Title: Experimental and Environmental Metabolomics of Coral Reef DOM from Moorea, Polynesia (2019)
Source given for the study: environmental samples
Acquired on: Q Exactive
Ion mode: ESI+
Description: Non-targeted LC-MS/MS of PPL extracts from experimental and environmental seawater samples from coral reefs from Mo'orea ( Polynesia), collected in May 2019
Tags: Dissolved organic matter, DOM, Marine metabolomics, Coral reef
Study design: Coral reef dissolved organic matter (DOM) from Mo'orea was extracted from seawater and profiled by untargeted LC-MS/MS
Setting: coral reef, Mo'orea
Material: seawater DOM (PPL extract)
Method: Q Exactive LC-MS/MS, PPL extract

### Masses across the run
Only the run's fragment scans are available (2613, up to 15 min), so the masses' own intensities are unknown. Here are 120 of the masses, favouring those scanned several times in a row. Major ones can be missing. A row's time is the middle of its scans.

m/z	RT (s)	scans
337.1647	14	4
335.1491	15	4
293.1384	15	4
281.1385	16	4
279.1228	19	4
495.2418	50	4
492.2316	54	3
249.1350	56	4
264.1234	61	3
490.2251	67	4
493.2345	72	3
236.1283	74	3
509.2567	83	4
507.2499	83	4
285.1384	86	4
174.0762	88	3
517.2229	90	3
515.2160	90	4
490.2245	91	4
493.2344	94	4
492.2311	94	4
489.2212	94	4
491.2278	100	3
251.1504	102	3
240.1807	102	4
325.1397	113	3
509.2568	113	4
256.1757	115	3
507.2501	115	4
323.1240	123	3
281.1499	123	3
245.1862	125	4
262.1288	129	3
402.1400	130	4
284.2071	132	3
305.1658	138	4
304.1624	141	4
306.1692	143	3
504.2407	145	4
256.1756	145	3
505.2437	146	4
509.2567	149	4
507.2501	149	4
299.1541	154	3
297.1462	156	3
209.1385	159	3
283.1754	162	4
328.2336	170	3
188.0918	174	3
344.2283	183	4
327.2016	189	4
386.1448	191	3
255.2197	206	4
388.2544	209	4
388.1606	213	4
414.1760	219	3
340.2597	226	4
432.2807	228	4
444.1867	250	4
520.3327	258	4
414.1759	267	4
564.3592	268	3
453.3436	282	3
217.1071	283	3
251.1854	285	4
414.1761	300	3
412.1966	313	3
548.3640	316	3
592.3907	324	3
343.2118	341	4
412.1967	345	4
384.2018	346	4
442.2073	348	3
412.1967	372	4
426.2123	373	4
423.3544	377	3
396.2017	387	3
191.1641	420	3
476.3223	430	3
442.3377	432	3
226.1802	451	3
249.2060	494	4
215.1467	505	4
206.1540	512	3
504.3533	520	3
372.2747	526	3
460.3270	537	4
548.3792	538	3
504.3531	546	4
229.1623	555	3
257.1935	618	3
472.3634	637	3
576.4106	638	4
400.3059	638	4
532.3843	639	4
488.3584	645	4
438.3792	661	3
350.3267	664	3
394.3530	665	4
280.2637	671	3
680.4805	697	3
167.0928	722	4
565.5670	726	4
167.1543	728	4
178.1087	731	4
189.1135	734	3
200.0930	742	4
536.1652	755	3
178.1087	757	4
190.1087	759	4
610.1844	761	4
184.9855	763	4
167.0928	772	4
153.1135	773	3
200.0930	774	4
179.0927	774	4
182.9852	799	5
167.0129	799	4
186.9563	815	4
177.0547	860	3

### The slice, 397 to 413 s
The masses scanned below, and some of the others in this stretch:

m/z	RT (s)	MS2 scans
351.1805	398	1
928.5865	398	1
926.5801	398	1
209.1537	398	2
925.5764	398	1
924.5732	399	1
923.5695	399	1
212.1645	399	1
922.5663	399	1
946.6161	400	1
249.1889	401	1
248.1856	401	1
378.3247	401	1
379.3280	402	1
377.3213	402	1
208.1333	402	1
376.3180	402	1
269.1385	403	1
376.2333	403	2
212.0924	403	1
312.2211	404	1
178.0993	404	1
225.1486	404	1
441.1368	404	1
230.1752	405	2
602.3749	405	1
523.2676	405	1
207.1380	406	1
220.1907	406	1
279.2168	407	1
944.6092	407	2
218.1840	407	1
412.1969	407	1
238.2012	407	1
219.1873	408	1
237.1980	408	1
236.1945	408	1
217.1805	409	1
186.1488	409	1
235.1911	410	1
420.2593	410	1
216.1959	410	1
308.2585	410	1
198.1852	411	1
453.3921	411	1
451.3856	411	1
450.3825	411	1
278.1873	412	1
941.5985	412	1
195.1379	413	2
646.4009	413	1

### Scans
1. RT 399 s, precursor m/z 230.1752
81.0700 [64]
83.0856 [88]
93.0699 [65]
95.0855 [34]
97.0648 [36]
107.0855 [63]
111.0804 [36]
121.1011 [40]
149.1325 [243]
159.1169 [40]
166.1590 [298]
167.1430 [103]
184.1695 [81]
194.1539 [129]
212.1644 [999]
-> Ion formula C12H24NO3+; adduct and structure open.
Peak formulas, by exact mass:
  81.0700 C6H9+
  83.0856 C6H11+
  93.0699 C7H9+
  107.0855 C8H11+
  149.1325 C11H17+
  159.1169 C12H15+
  166.1590 C11H20N+ loss of CH2O2 + H2O
  167.1430 C11H19O+ loss of CH5NO2
  184.1695 C11H22NO+ loss of CH2O2
  194.1539 C12H20NO+ loss of 2 H2O
  212.1644 C12H22NO2+ loss of H2O

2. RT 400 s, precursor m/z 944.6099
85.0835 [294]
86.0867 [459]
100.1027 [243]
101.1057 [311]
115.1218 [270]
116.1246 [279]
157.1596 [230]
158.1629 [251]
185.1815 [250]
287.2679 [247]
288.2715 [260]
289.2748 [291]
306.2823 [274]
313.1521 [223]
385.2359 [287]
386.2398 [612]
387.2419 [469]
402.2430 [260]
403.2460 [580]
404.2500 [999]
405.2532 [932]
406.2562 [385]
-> Unknown.

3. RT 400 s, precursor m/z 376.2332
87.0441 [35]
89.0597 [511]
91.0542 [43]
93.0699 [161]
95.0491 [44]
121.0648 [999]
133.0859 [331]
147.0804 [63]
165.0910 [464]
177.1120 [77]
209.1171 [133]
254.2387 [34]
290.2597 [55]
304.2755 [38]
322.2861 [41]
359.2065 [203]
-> [M+NH4]+ of C18H30O7, probably OCCOCCOCCOCCOCCOCCOc1ccccc1.
Peak formulas, by exact mass:
  89.0597 C4H9O2+ (*CCOCCO)
  91.0542 C7H7+
  93.0699 C7H9+
  95.0491 C6H7O+ (*Oc1ccccc1)
  121.0648 C8H9O+ (*CCOc1ccccc1)
  133.0859 C6H13O3+ (*CCOCCOCCO)
  147.0804 C10H11O+
  165.0910 C10H13O2+ (*CCOCCOc1ccccc1)
  177.1120 C8H17O4+ (*CCOCCOCCOCCO)
  359.2065 C18H31O7+ loss of NH3
Possible structures for C18H30O7 [M+NH4]+ (probability):
  OCCOCCOCCOCCOCCOCCOc1ccccc1: 0.77
  something else: 0.23

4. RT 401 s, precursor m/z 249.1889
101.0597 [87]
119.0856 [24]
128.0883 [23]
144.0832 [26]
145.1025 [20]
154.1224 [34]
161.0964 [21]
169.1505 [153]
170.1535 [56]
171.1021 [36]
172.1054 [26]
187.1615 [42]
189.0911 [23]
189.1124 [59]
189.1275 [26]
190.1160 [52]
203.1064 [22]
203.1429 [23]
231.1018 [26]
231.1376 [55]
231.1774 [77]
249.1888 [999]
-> Precursor loses H2O to 231.1774, C3H9N to 190.1160.

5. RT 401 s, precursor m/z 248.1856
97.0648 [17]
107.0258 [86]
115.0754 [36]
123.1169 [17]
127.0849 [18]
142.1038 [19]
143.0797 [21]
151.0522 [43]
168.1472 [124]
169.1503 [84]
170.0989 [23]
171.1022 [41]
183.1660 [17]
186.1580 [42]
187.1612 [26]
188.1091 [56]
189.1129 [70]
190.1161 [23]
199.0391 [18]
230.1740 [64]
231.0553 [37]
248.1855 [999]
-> Best ion formula, uncertain: C12H26NO4+. A better scan would help confirm this.

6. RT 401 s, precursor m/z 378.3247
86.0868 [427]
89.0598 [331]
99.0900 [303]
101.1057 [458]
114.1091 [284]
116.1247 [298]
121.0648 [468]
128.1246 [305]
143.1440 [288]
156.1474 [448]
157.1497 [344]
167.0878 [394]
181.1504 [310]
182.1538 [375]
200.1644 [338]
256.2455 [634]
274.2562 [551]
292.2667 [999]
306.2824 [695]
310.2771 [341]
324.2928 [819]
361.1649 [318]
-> Precursor loses 3 H2O to 324.2928. Low-mass fragments fit 121.0648 C8H9O+, 89.0598 C4H9O2+.

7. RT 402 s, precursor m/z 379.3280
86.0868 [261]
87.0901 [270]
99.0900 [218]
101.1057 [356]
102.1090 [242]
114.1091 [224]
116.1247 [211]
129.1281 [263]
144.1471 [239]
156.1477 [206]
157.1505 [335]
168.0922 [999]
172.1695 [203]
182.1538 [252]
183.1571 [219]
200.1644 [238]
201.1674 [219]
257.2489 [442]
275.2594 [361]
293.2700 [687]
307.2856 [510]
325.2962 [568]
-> Precursor loses 3 H2O to 325.2962. Low-mass fragments fit 172.1695 C10H22NO+.

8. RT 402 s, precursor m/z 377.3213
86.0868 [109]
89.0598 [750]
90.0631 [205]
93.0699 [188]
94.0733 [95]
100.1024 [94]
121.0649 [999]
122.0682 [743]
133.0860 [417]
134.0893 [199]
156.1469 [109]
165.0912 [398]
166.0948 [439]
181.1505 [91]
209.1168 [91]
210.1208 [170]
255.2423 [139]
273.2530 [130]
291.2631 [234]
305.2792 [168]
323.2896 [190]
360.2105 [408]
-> Precursor loses 3 H2O to 323.2896. Low-mass fragments fit 165.0912 C10H13O2+, 133.0860 C6H13O3+, 121.0649 C8H9O+, 93.0699 C7H9+, 89.0598 C4H9O2+.

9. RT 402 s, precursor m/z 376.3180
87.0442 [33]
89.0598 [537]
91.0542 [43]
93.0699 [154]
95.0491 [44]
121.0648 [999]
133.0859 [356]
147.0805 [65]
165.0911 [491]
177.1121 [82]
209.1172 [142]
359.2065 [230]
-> Low-mass fragments fit 133.0859 C6H13O3+, 121.0648 C8H9O+, 93.0699 C7H9+, 89.0598 C4H9O2+.

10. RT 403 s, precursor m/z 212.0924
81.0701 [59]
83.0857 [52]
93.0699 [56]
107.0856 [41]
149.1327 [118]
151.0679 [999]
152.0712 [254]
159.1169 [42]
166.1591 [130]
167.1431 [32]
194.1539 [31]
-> Best ion formula, uncertain: C10H14NO4+. May be an in-source fragment. Some main peaks are unassigned, so the spectrum may be mixed.

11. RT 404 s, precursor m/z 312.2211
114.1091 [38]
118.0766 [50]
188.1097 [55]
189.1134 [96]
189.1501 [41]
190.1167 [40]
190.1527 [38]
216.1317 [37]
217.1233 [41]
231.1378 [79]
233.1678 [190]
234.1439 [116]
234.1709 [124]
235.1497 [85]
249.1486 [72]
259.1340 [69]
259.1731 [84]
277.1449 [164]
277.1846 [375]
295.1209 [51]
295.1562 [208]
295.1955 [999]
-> Precursor loses NH3 to 295.1955, H2O + NH3 to 277.1846.

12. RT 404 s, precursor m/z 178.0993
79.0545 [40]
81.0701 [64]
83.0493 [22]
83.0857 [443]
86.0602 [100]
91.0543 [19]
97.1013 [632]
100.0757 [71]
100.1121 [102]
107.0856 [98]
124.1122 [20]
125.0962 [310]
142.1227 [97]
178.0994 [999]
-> [M+H]+ of C8H16ClNO; best candidate, uncertain: 8-chlorooctanamide, NC(=O)CCCCCCCCl.
Peak formulas, by exact mass:
  79.0545 C6H7+
  81.0701 C6H9+
  83.0857 C6H11+ loss of C2H6ClNO
  86.0602 C4H8NO+ loss of C4H9Cl
  97.1013 C7H13+ loss of CH4ClNO
  100.0757 C5H10NO+ loss of C3H7Cl
  100.1121 C6H14N+ loss of C2H3ClO
  142.1227 C8H16NO+ loss of HCl
  178.0994 C8H17ClNO+ (precursor)
Possible structures for C8H16ClNO [M+H]+ (probability):
  8-chlorooctanamide, NC(=O)CCCCCCCCl: 0.64
  something else: 0.36

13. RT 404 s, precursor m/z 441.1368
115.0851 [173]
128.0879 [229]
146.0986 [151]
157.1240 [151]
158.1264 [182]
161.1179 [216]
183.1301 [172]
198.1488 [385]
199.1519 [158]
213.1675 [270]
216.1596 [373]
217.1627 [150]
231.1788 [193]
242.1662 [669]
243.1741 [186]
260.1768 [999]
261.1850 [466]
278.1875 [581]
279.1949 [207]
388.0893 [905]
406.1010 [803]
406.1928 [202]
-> Precursor loses H2O + NH3 to 406.1010.

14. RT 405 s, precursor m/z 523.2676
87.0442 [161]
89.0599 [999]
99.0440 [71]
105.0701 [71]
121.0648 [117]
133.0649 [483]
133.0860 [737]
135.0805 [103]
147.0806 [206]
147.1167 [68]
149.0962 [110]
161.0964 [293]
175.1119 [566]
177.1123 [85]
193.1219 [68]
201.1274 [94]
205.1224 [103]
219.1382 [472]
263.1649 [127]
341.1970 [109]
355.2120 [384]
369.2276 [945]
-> Low-mass fragments fit 149.0962 C10H13O+, 147.1167 C11H15+, 135.0805 C9H11O+, 133.0860 C6H13O3+, 121.0648 C8H9O+, 105.0701 C8H9+, 99.0440 C5H7O2+, 89.0599 C4H9O2+, 87.0442 C4H7O2+. Formula candidates: C31H39O7+ 0.21.

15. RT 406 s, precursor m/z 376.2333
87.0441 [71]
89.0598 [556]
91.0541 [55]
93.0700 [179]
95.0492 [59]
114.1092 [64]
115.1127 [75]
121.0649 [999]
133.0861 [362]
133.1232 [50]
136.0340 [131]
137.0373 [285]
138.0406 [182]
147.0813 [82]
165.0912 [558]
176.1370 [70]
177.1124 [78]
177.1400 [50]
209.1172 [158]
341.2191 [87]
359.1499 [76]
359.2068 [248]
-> [M+NH4]+ of C18H30O7, probably OCCOCCOCCOCCOCCOCCOc1ccccc1.
Peak formulas, by exact mass:
  87.0441 C4H7O2+
  89.0598 C4H9O2+ (*CCOCCO)
  91.0541 C7H7+
  93.0700 C7H9+
  95.0492 C6H7O+ (*Oc1ccccc1)
  115.1127 C7H15O+
  121.0649 C8H9O+ (*CCOc1ccccc1)
  133.0861 C6H13O3+ (*CCOCCOCCO)
  133.1232 C7H17O2+
  147.0813 C10H11O+
  165.0912 C10H13O2+ (*CCOCCOc1ccccc1)
  177.1124 C8H17O4+ (*CCOCCOCCOCCO)
  359.2068 C18H31O7+ loss of NH3
Possible structures for C18H30O7 [M+NH4]+ (probability):
  OCCOCCOCCOCCOCCOCCOc1ccccc1: 0.74
  something else: 0.26

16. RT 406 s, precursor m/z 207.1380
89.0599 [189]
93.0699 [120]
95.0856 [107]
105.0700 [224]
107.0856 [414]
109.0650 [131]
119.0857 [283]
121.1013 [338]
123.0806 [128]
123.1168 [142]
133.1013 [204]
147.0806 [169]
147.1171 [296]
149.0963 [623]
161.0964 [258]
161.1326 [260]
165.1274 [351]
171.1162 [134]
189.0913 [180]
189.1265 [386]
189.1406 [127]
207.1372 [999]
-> C13H19O2+; most likely C13H18O2 as [M+H]+. No structure assigned.
Peak formulas, by exact mass:
  93.0699 C7H9+
  95.0856 C7H11+
  105.0700 C8H9+
  107.0856 C8H11+
  109.0650 C7H9O+ loss of C6H10O
  119.0857 C9H11+ loss of C4H8O2
  121.1013 C9H13+ loss of C4H6O2
  123.0806 C8H11O+ loss of C5H8O
  123.1168 C9H15+ loss of C4H4O2
  133.1013 C10H13+ loss of C3H6O2
  147.0806 C10H11O+ loss of C3H8O
  147.1171 C11H15+ loss of C2H4O2
  149.0963 C10H13O+ loss of C3H6O
  161.0964 C11H13O+ loss of C2H6O
  161.1326 C12H17+ loss of CH2O2
  165.1274 C11H17O+ loss of C2H2O
  171.1162 C13H15+ loss of 2 H2O
  189.1265 C13H17O+ loss of H2O
  207.1372 C13H19O2+ (precursor)
Possible structures for C13H18O2 [M+H]+ (probability):
  4-Oxo-b-ionone, CC(=O)C=CC1=C(C)C(=O)CCC1(C)C: 0.07
  CC1=CCC2(O1)C(C)=CC(=O)CC2(C)C: 0.06
  3,5,5-trimethyl-4-[(E)-3-oxobut-1-enyl]cyclohex-3-en-1-one, CC(=O)C=CC1=C(C)CC(=O)CC1(C)C: 0.05
  something else: 0.82

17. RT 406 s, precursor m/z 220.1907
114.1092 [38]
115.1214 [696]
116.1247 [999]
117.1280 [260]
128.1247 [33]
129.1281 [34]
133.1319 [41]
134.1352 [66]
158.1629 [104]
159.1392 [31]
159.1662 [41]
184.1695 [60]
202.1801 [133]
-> Best ion formula, uncertain: C11H26NO3+. This ion alone may not settle the call. Some main peaks are unassigned, so the spectrum may be mixed.

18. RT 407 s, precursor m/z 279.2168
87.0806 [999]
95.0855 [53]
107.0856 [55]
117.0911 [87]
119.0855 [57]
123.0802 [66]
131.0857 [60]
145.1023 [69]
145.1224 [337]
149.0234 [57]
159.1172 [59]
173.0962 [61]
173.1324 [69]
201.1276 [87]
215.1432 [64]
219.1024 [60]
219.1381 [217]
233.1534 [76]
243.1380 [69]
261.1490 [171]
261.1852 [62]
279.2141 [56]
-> Tentatively CCOCC(C)OCC(C)OCC(C)OCC(C)O or a related isomer (C14H30O5, [M+H]+).
Peak formulas, by exact mass:
  87.0806 C5H11O+
  95.0855 C7H11+
  107.0856 C8H11+
  117.0911 C6H13O2+
  119.0855 C9H11+
  123.0802 C8H11O+
  131.0857 C10H11+
  145.1023 C11H13+
  145.1224 C8H17O2+
  279.2141 C14H31O5+ (precursor)
Possible structures for C14H30O5 [M+H]+ (probability):
  CCOCC(C)OCC(C)OCC(C)OCC(C)O: 0.37
  2-[2-[2-(2-ethoxypropoxy)propoxy]propoxy]propan-1-ol, CCOC(C)COC(C)COC(C)COC(C)CO: 0.11
  something else: 0.52

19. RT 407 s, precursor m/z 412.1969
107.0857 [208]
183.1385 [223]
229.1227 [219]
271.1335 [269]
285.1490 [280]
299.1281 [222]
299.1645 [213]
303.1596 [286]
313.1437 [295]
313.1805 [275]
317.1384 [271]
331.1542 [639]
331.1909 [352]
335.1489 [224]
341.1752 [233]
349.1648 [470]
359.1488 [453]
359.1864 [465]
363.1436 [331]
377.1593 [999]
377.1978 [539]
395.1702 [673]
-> C20H30NO8+; most likely C20H26O8 as [M+NH4]+. No structure assigned.
Peak formulas, by exact mass:
  107.0857 C8H11+
  183.1385 C11H19O2+
  229.1227 C15H17O2+
  271.1335 C17H19O3+
  285.1490 C18H21O3+
  299.1281 C18H19O4+
  299.1645 C19H23O3+
  303.1596 C18H23O4+
  313.1437 C19H21O4+
  317.1384 C18H21O5+
  331.1542 C19H23O5+
  335.1489 C18H23O6+ loss of C2H7NO2
  349.1648 C19H25O6+ loss of CH5NO2
  359.1488 C20H23O6+ loss of 2 H2O + NH3
  363.1436 C19H23O7+
  377.1593 C20H25O7+ loss of H2O + NH3
  395.1702 C20H27O8+ loss of NH3

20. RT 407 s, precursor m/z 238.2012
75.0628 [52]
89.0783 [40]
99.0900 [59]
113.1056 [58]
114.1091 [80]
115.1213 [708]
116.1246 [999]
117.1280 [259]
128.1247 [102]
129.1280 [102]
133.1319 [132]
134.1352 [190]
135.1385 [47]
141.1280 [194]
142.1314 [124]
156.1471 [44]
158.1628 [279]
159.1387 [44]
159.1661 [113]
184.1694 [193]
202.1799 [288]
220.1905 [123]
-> Ion formula C11H28NO4+; adduct and structure open. A better scan would help confirm this. Some main peaks are unassigned, so the spectrum may be mixed.

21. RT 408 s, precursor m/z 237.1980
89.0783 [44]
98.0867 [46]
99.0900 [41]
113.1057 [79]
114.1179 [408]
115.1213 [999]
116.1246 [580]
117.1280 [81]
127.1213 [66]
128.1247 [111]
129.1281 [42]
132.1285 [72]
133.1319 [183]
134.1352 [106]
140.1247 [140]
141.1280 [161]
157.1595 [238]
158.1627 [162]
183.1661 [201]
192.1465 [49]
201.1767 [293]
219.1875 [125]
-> Precursor loses H2O to 219.1875, 2 H2O to 201.1767, 3 H2O to 183.1661. Low-mass fragments fit 141.1280 C9H17O+.

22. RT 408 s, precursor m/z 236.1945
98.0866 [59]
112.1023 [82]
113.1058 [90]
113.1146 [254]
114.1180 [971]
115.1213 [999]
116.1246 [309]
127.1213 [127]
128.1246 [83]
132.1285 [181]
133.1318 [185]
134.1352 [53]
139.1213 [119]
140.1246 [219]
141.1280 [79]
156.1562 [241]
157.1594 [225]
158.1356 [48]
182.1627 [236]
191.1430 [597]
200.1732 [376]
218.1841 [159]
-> Precursor loses H2O to 218.1841, 2 H2O to 200.1732, 3 H2O to 182.1627.

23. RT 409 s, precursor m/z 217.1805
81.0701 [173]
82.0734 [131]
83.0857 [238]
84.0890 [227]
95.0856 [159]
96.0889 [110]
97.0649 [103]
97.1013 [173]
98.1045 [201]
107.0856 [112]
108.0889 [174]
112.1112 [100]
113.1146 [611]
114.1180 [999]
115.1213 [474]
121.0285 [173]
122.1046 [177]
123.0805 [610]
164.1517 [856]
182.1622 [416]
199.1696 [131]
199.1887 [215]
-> Best ion formula, uncertain: C12H25O3+. This ion alone may not settle the call. Some main peaks are unassigned, so the spectrum may be mixed.

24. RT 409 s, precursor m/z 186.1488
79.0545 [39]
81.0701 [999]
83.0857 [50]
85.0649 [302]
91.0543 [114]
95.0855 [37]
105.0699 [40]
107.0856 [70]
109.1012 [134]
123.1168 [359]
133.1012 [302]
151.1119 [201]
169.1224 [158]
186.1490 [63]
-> Ion formula C10H20NO2+; adduct and structure open.
Peak formulas, by exact mass:
  81.0701 C6H9+
  83.0857 C6H11+
  85.0649 C5H9O+
  91.0543 C7H7+
  107.0856 C8H11+
  109.1012 C8H13+ loss of C2H7NO2
  123.1168 C9H15+ loss of CH5NO2
  133.1012 C10H13+ loss of 2 H2O + NH3
  151.1119 C10H15O+ loss of H2O + NH3
  169.1224 C10H17O2+ loss of NH3
  186.1490 C10H20NO2+ (precursor)

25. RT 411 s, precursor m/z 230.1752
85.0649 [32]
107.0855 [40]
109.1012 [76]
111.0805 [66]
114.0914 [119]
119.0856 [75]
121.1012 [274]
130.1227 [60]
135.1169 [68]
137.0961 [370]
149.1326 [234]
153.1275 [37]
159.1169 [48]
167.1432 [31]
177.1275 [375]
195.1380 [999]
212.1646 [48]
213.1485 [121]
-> Ion formula C12H24NO3+; adduct and structure open.
Peak formulas, by exact mass:
  109.1012 C8H13+
  111.0805 C7H11O+
  119.0856 C9H11+
  121.1012 C9H13+
  135.1169 C10H15+
  137.0961 C9H13O+
  149.1326 C11H17+
  159.1169 C12H15+
  177.1275 C12H17O+ loss of 2 H2O + NH3
  195.1380 C12H19O2+ loss of H2O + NH3
  212.1646 C12H22NO2+ loss of H2O
  213.1485 C12H21O3+ loss of NH3

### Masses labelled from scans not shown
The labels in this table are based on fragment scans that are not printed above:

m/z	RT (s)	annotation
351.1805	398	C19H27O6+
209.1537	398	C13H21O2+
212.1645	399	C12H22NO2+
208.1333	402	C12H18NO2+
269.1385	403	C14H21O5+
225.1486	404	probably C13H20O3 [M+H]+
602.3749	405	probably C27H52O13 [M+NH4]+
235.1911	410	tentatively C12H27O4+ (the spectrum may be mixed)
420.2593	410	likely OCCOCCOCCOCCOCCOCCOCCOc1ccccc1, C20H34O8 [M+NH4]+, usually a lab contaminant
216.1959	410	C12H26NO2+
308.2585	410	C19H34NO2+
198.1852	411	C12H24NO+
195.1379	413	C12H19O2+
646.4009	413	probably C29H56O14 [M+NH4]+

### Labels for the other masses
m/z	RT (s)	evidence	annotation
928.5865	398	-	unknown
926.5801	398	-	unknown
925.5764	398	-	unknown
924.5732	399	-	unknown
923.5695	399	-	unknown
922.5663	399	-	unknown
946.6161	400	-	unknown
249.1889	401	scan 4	unknown
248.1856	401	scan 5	tentatively C12H26NO4+
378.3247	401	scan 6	unknown
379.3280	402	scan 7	unknown
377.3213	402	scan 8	unknown
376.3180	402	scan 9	unknown
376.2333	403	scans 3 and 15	likely OCCOCCOCCOCCOCCOCCOc1ccccc1, C18H30O7 [M+NH4]+, usually a lab contaminant
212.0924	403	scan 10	tentatively C10H14NO4+ (the spectrum may be mixed)
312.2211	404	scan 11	unknown
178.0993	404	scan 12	tentatively 8-chlorooctanamide, C8H16ClNO [M+H]+
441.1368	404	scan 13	unknown
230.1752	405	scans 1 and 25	C12H24NO3+
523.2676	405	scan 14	unknown
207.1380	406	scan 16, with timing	probably [M+H-H2O]+ of the molecule that gives 225.1486 (C13H20O3)
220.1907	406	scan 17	tentatively C11H26NO3+ (the spectrum may be mixed)
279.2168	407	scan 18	tentatively CCOCC(C)OCC(C)OCC(C)OCC(C)O or an isomer, C14H30O5 [M+H]+, usually a lab contaminant
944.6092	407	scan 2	unknown
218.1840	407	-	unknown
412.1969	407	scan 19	probably C20H26O8 [M+NH4]+
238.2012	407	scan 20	probably C11H28NO4+ (the spectrum may be mixed)
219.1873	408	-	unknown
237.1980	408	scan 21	unknown
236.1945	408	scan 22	unknown
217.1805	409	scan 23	tentatively C12H25O3+ (the spectrum may be mixed)
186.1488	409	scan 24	C10H20NO2+
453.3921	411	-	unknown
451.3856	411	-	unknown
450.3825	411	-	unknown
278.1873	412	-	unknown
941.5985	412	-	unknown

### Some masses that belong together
- At 404 s, 2 masses probably come from one molecule, C13H20O3: 225.1486 [M+H]+ and 207.1380 [M+H-H2O]+.